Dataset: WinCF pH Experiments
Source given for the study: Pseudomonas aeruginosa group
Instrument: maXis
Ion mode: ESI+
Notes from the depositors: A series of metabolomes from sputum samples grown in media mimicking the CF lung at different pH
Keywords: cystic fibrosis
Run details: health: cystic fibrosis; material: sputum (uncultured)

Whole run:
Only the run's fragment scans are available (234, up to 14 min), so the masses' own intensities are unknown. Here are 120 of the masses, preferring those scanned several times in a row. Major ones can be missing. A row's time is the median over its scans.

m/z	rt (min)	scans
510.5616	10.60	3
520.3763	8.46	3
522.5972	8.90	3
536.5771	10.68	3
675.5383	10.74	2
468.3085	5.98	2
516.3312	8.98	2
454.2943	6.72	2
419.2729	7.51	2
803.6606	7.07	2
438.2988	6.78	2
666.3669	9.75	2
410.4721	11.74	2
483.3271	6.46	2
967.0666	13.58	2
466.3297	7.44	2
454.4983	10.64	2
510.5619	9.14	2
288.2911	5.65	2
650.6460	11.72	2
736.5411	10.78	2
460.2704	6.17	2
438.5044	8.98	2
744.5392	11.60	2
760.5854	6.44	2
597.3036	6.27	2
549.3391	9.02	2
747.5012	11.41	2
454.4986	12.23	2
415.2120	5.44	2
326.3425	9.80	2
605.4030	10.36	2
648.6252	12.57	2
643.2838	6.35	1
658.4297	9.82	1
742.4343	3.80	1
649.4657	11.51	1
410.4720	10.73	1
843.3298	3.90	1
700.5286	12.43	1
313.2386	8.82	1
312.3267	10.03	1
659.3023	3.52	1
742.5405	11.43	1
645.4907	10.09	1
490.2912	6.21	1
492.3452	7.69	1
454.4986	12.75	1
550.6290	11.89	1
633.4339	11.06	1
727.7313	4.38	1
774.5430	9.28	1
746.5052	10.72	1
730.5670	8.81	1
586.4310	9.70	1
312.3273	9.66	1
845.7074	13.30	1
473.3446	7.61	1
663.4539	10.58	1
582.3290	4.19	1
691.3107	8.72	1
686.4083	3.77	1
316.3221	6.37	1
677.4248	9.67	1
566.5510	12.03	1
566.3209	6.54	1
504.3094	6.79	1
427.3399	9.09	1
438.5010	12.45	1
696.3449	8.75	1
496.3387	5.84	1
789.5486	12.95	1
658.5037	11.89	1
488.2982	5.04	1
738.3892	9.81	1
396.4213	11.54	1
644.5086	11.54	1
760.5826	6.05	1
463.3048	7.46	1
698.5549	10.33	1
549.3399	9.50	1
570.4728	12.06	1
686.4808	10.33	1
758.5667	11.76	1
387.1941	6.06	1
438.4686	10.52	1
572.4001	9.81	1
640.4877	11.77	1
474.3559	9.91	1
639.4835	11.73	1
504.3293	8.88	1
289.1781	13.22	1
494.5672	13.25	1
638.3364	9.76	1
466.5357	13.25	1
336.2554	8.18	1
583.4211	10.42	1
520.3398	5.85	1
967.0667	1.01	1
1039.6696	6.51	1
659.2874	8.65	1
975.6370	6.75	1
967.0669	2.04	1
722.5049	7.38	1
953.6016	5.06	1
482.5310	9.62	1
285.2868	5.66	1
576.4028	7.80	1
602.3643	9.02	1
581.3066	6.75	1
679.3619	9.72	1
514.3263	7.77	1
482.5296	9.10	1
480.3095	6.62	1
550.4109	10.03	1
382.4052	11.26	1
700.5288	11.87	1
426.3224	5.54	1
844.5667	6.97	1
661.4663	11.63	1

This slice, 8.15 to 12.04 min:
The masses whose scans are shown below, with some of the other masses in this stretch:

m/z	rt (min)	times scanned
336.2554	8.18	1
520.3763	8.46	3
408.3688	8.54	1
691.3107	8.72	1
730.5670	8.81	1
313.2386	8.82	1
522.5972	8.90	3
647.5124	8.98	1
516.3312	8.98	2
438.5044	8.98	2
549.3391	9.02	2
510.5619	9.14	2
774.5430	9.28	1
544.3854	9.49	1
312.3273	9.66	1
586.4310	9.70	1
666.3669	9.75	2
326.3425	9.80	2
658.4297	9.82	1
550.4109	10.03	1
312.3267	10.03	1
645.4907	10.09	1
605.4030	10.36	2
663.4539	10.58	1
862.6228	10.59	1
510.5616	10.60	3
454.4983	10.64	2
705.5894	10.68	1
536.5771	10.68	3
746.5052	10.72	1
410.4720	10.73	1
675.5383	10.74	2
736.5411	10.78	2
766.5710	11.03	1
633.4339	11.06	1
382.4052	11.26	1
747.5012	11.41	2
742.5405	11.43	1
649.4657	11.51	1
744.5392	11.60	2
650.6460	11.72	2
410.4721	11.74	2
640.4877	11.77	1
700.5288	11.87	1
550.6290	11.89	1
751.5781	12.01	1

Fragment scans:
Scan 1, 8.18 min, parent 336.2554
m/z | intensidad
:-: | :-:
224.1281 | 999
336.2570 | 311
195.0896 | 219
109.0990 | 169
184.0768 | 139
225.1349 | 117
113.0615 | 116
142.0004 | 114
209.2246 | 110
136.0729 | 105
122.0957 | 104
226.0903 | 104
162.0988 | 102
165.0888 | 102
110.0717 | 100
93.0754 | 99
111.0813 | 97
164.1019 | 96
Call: Tentative composition C20H34NO3+.
Assigned peaks:
  111.0813 C7H11O+
  122.0957 C8H12N+
  195.0896 C10H13NO3+•
  224.1281 C12H18NO3+
  225.1349 C12H19NO3+•

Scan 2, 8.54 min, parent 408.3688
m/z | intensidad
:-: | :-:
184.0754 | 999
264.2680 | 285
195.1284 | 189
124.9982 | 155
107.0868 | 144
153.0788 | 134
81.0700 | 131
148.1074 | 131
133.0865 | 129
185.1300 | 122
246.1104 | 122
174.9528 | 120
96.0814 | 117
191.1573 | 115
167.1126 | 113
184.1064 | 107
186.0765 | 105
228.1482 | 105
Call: Small ions: 148.1074 C5H14N3O2+, 133.0865 C6H13O3+, 96.0814 C6H10N+, 81.0700 C6H9+.

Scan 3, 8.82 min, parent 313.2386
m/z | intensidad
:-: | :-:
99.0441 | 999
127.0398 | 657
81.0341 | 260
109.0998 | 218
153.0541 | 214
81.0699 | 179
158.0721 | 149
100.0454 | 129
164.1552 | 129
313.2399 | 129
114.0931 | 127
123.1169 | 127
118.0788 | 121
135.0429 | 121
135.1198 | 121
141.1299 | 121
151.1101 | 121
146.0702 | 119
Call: C18H33O4+; most likely C18H32O4 as [M+H]+. No structure assigned. This scan alone may not settle the call.
Assigned peaks:
  81.0341 C5H5O+
  81.0699 C6H9+
  99.0441 C5H7O2+
  123.1169 C9H15+
  127.0398 C6H7O3+
  135.0429 C8H7O2+
  153.0541 C8H9O3+
  313.2399 C18H33O4+ (precursor)

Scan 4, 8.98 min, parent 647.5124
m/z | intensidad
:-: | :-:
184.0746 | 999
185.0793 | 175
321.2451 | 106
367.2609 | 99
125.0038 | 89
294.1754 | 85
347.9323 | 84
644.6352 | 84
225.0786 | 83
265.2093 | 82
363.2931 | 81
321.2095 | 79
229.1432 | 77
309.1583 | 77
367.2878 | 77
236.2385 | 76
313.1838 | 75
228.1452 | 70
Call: sphingomyelin; SM 30:1;O2; C35H71N2O6P; [M+H]+.
Assigned peaks:
  184.0746 C12H10NO+
  236.2385 C16H30N+
  367.2609 C18H40O5P+

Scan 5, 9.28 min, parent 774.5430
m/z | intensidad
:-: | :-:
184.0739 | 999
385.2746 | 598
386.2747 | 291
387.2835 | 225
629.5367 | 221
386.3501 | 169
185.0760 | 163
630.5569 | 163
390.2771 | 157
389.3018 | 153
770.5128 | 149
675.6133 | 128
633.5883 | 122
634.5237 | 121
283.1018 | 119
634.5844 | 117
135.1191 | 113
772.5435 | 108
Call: Tentative composition C43H78NNaO7P+. This ion alone may not settle the call.
Assigned peaks:
  385.2746 C25H37O3+
  389.3018 C23H42NaO3+

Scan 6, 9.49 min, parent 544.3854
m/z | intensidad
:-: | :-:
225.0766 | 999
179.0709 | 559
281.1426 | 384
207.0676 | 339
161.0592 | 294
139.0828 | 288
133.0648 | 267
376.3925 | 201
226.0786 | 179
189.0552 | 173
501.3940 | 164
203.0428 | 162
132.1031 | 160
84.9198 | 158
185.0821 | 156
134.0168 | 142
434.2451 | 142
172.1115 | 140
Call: Small ions: 172.1115 C12H14N+.

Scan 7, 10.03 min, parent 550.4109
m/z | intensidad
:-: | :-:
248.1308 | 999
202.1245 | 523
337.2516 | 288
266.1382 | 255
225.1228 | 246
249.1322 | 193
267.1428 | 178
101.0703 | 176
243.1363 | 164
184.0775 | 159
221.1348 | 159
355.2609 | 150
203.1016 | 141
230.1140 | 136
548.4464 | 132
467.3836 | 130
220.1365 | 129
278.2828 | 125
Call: Small ions: 101.0703 C4H9N2O+.

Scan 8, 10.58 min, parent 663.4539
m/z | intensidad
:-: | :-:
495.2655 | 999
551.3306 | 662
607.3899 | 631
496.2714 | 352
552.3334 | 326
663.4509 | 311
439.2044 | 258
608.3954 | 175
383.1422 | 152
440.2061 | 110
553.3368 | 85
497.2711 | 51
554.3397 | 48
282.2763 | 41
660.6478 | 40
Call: Putatively Tris(2,4-di-tert-butylphenyl)phosphate (C42H63O4P, [M+H]+): CC(C)(C)c1ccc(OP(=O)(Oc2ccc(C(C)(C)C)cc2C(C)(C)C)Oc2ccc(C(C)(C)C)cc2C(C)(C)C)c(C(C)(C)C)c1. Class: Organic acids and derivatives > Organic phosphoric acids and derivatives.
Assigned peaks:
  383.1422 C22H24O4P+
  439.2044 C26H32O4P+
  495.2655 C30H40O4P+
  551.3306 C34H48O4P+
  607.3899 C38H56O4P+ loss of C4H8
  663.4509 C42H64O4P+ (precursor)

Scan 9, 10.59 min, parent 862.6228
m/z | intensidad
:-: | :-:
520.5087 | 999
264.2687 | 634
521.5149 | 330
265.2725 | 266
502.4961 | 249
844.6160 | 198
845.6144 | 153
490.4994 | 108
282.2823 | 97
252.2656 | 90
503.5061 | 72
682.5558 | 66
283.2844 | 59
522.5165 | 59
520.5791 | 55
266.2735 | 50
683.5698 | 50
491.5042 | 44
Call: [M+H]+ of Hex2Cer 18:1;O2/16:0, C46H87NO13; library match, given at the level the spectrum supports. Double-bond positions are not determined. Compound class: dihexosylceramide.
Assigned peaks:
  264.2687 C18H34N+
  490.4994 C33H64NO+
  502.4961 C34H64NO+
  520.5087 C34H66NO2+
  844.6160 C46H86NO12+ loss of H2O

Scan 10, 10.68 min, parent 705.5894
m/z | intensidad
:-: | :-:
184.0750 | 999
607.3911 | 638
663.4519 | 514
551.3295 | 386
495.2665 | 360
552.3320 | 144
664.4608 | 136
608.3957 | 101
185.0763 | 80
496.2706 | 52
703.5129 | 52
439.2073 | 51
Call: C39H82N2O6P+; most likely C39H81N2O6P as [M+H]+. No structure assigned. Much of the strong signal is not assigned to this ion.

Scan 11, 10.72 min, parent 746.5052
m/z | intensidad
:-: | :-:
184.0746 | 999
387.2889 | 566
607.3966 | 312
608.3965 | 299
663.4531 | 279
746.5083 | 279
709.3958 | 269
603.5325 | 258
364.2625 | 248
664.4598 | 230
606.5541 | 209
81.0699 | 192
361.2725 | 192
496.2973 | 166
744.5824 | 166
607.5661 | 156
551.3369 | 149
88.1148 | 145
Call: Small ions: 81.0699 C6H9+.

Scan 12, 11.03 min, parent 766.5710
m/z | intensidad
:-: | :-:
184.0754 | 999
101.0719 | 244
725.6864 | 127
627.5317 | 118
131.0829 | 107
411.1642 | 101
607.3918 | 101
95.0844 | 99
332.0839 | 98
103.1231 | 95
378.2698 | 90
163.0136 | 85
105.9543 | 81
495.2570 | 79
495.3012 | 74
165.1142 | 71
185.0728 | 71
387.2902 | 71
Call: Tentative composition C44H81NO7P+. Likely class: Glycerophospholipids.
Assigned peaks:
  95.0844 C7H11+
  184.0754 C12H10NO+
  387.2902 C25H39O3+
  627.5317 C41H71O4+

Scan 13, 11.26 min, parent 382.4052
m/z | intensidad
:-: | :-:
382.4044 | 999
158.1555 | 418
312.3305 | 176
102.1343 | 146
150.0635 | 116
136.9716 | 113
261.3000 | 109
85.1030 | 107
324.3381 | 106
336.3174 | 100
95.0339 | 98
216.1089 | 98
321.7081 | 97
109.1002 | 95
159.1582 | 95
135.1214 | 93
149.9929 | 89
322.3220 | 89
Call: Tentative composition C25H52NO+. This scan alone may not settle the call. Much of the strong signal is not assigned to this ion.

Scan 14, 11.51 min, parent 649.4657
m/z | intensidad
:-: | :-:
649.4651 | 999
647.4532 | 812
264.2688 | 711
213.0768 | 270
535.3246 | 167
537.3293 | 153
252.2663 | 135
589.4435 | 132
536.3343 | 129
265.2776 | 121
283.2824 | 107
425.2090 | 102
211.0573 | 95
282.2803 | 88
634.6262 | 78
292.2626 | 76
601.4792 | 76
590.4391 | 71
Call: Neutral losses: C2H4O2 to 589.4435.

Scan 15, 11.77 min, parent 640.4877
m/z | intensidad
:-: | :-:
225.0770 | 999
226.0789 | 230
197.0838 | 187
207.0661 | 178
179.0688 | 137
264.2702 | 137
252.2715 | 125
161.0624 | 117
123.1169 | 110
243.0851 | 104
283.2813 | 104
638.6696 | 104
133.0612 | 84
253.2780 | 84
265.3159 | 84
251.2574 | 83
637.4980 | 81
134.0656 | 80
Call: Small ions: 123.1169 C9H15+.

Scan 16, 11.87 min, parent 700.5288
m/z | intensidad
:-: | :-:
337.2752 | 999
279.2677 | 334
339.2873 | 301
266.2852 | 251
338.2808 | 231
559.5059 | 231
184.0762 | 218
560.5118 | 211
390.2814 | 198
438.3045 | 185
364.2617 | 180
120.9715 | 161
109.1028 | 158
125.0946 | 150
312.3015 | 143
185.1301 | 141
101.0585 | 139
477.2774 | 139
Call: Composition C39H75NO7P+; not identified further. Likely class: Glycerophospholipids.
Assigned peaks:
  184.0762 C12H10NO+
  266.2852 C18H36N+
  279.2677 C19H35O+
  339.2873 C21H39O3+
  559.5059 C37H67O3+

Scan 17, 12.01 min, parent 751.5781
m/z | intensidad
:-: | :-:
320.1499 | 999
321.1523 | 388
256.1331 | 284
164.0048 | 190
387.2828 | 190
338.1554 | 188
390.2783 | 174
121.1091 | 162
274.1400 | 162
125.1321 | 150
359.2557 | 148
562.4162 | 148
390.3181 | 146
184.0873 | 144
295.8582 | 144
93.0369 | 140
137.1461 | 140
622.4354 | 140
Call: Small ions: 125.1321 C9H17+.

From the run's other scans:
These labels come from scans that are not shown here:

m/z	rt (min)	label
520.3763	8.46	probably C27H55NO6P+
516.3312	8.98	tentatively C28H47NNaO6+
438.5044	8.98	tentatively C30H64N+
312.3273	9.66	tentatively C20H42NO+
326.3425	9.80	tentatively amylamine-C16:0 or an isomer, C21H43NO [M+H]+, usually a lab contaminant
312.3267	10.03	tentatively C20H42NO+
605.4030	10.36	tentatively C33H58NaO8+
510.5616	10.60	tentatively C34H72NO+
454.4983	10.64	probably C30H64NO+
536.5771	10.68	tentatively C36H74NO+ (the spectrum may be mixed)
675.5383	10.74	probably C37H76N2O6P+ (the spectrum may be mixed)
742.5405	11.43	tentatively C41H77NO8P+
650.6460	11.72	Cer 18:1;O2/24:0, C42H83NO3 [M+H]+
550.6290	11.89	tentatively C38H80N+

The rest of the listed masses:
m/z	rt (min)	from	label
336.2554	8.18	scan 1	tentatively C20H34NO3+
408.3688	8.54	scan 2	unknown
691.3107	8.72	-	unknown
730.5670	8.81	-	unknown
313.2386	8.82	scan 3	probably C18H32O4 [M+H]+
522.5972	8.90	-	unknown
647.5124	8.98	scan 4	SM 30:1;O2, C35H71N2O6P [M+H]+
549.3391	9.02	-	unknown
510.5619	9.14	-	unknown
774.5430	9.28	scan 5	tentatively C43H78NNaO7P+
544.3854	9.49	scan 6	unknown
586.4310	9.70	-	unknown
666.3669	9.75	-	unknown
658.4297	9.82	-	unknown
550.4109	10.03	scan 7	unknown
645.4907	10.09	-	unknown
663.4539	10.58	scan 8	putatively Tris(2,4-di-tert-butylphenyl)phosphate, C42H63O4P [M+H]+, usually a lab contaminant
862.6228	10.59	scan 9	putatively Hex2Cer 18:1;O2/16:0, C46H87NO13 [M+H]+
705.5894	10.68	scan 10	probably C39H81N2O6P [M+H]+ (the spectrum may be mixed)
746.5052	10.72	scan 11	unknown
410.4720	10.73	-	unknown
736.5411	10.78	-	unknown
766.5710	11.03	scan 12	tentatively C44H81NO7P+
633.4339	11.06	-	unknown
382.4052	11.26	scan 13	tentatively C25H52NO+ (the spectrum may be mixed)
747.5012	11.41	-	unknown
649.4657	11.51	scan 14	unknown
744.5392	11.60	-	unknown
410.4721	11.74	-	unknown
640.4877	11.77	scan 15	unknown
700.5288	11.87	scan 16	C39H75NO7P+
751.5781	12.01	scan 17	unknown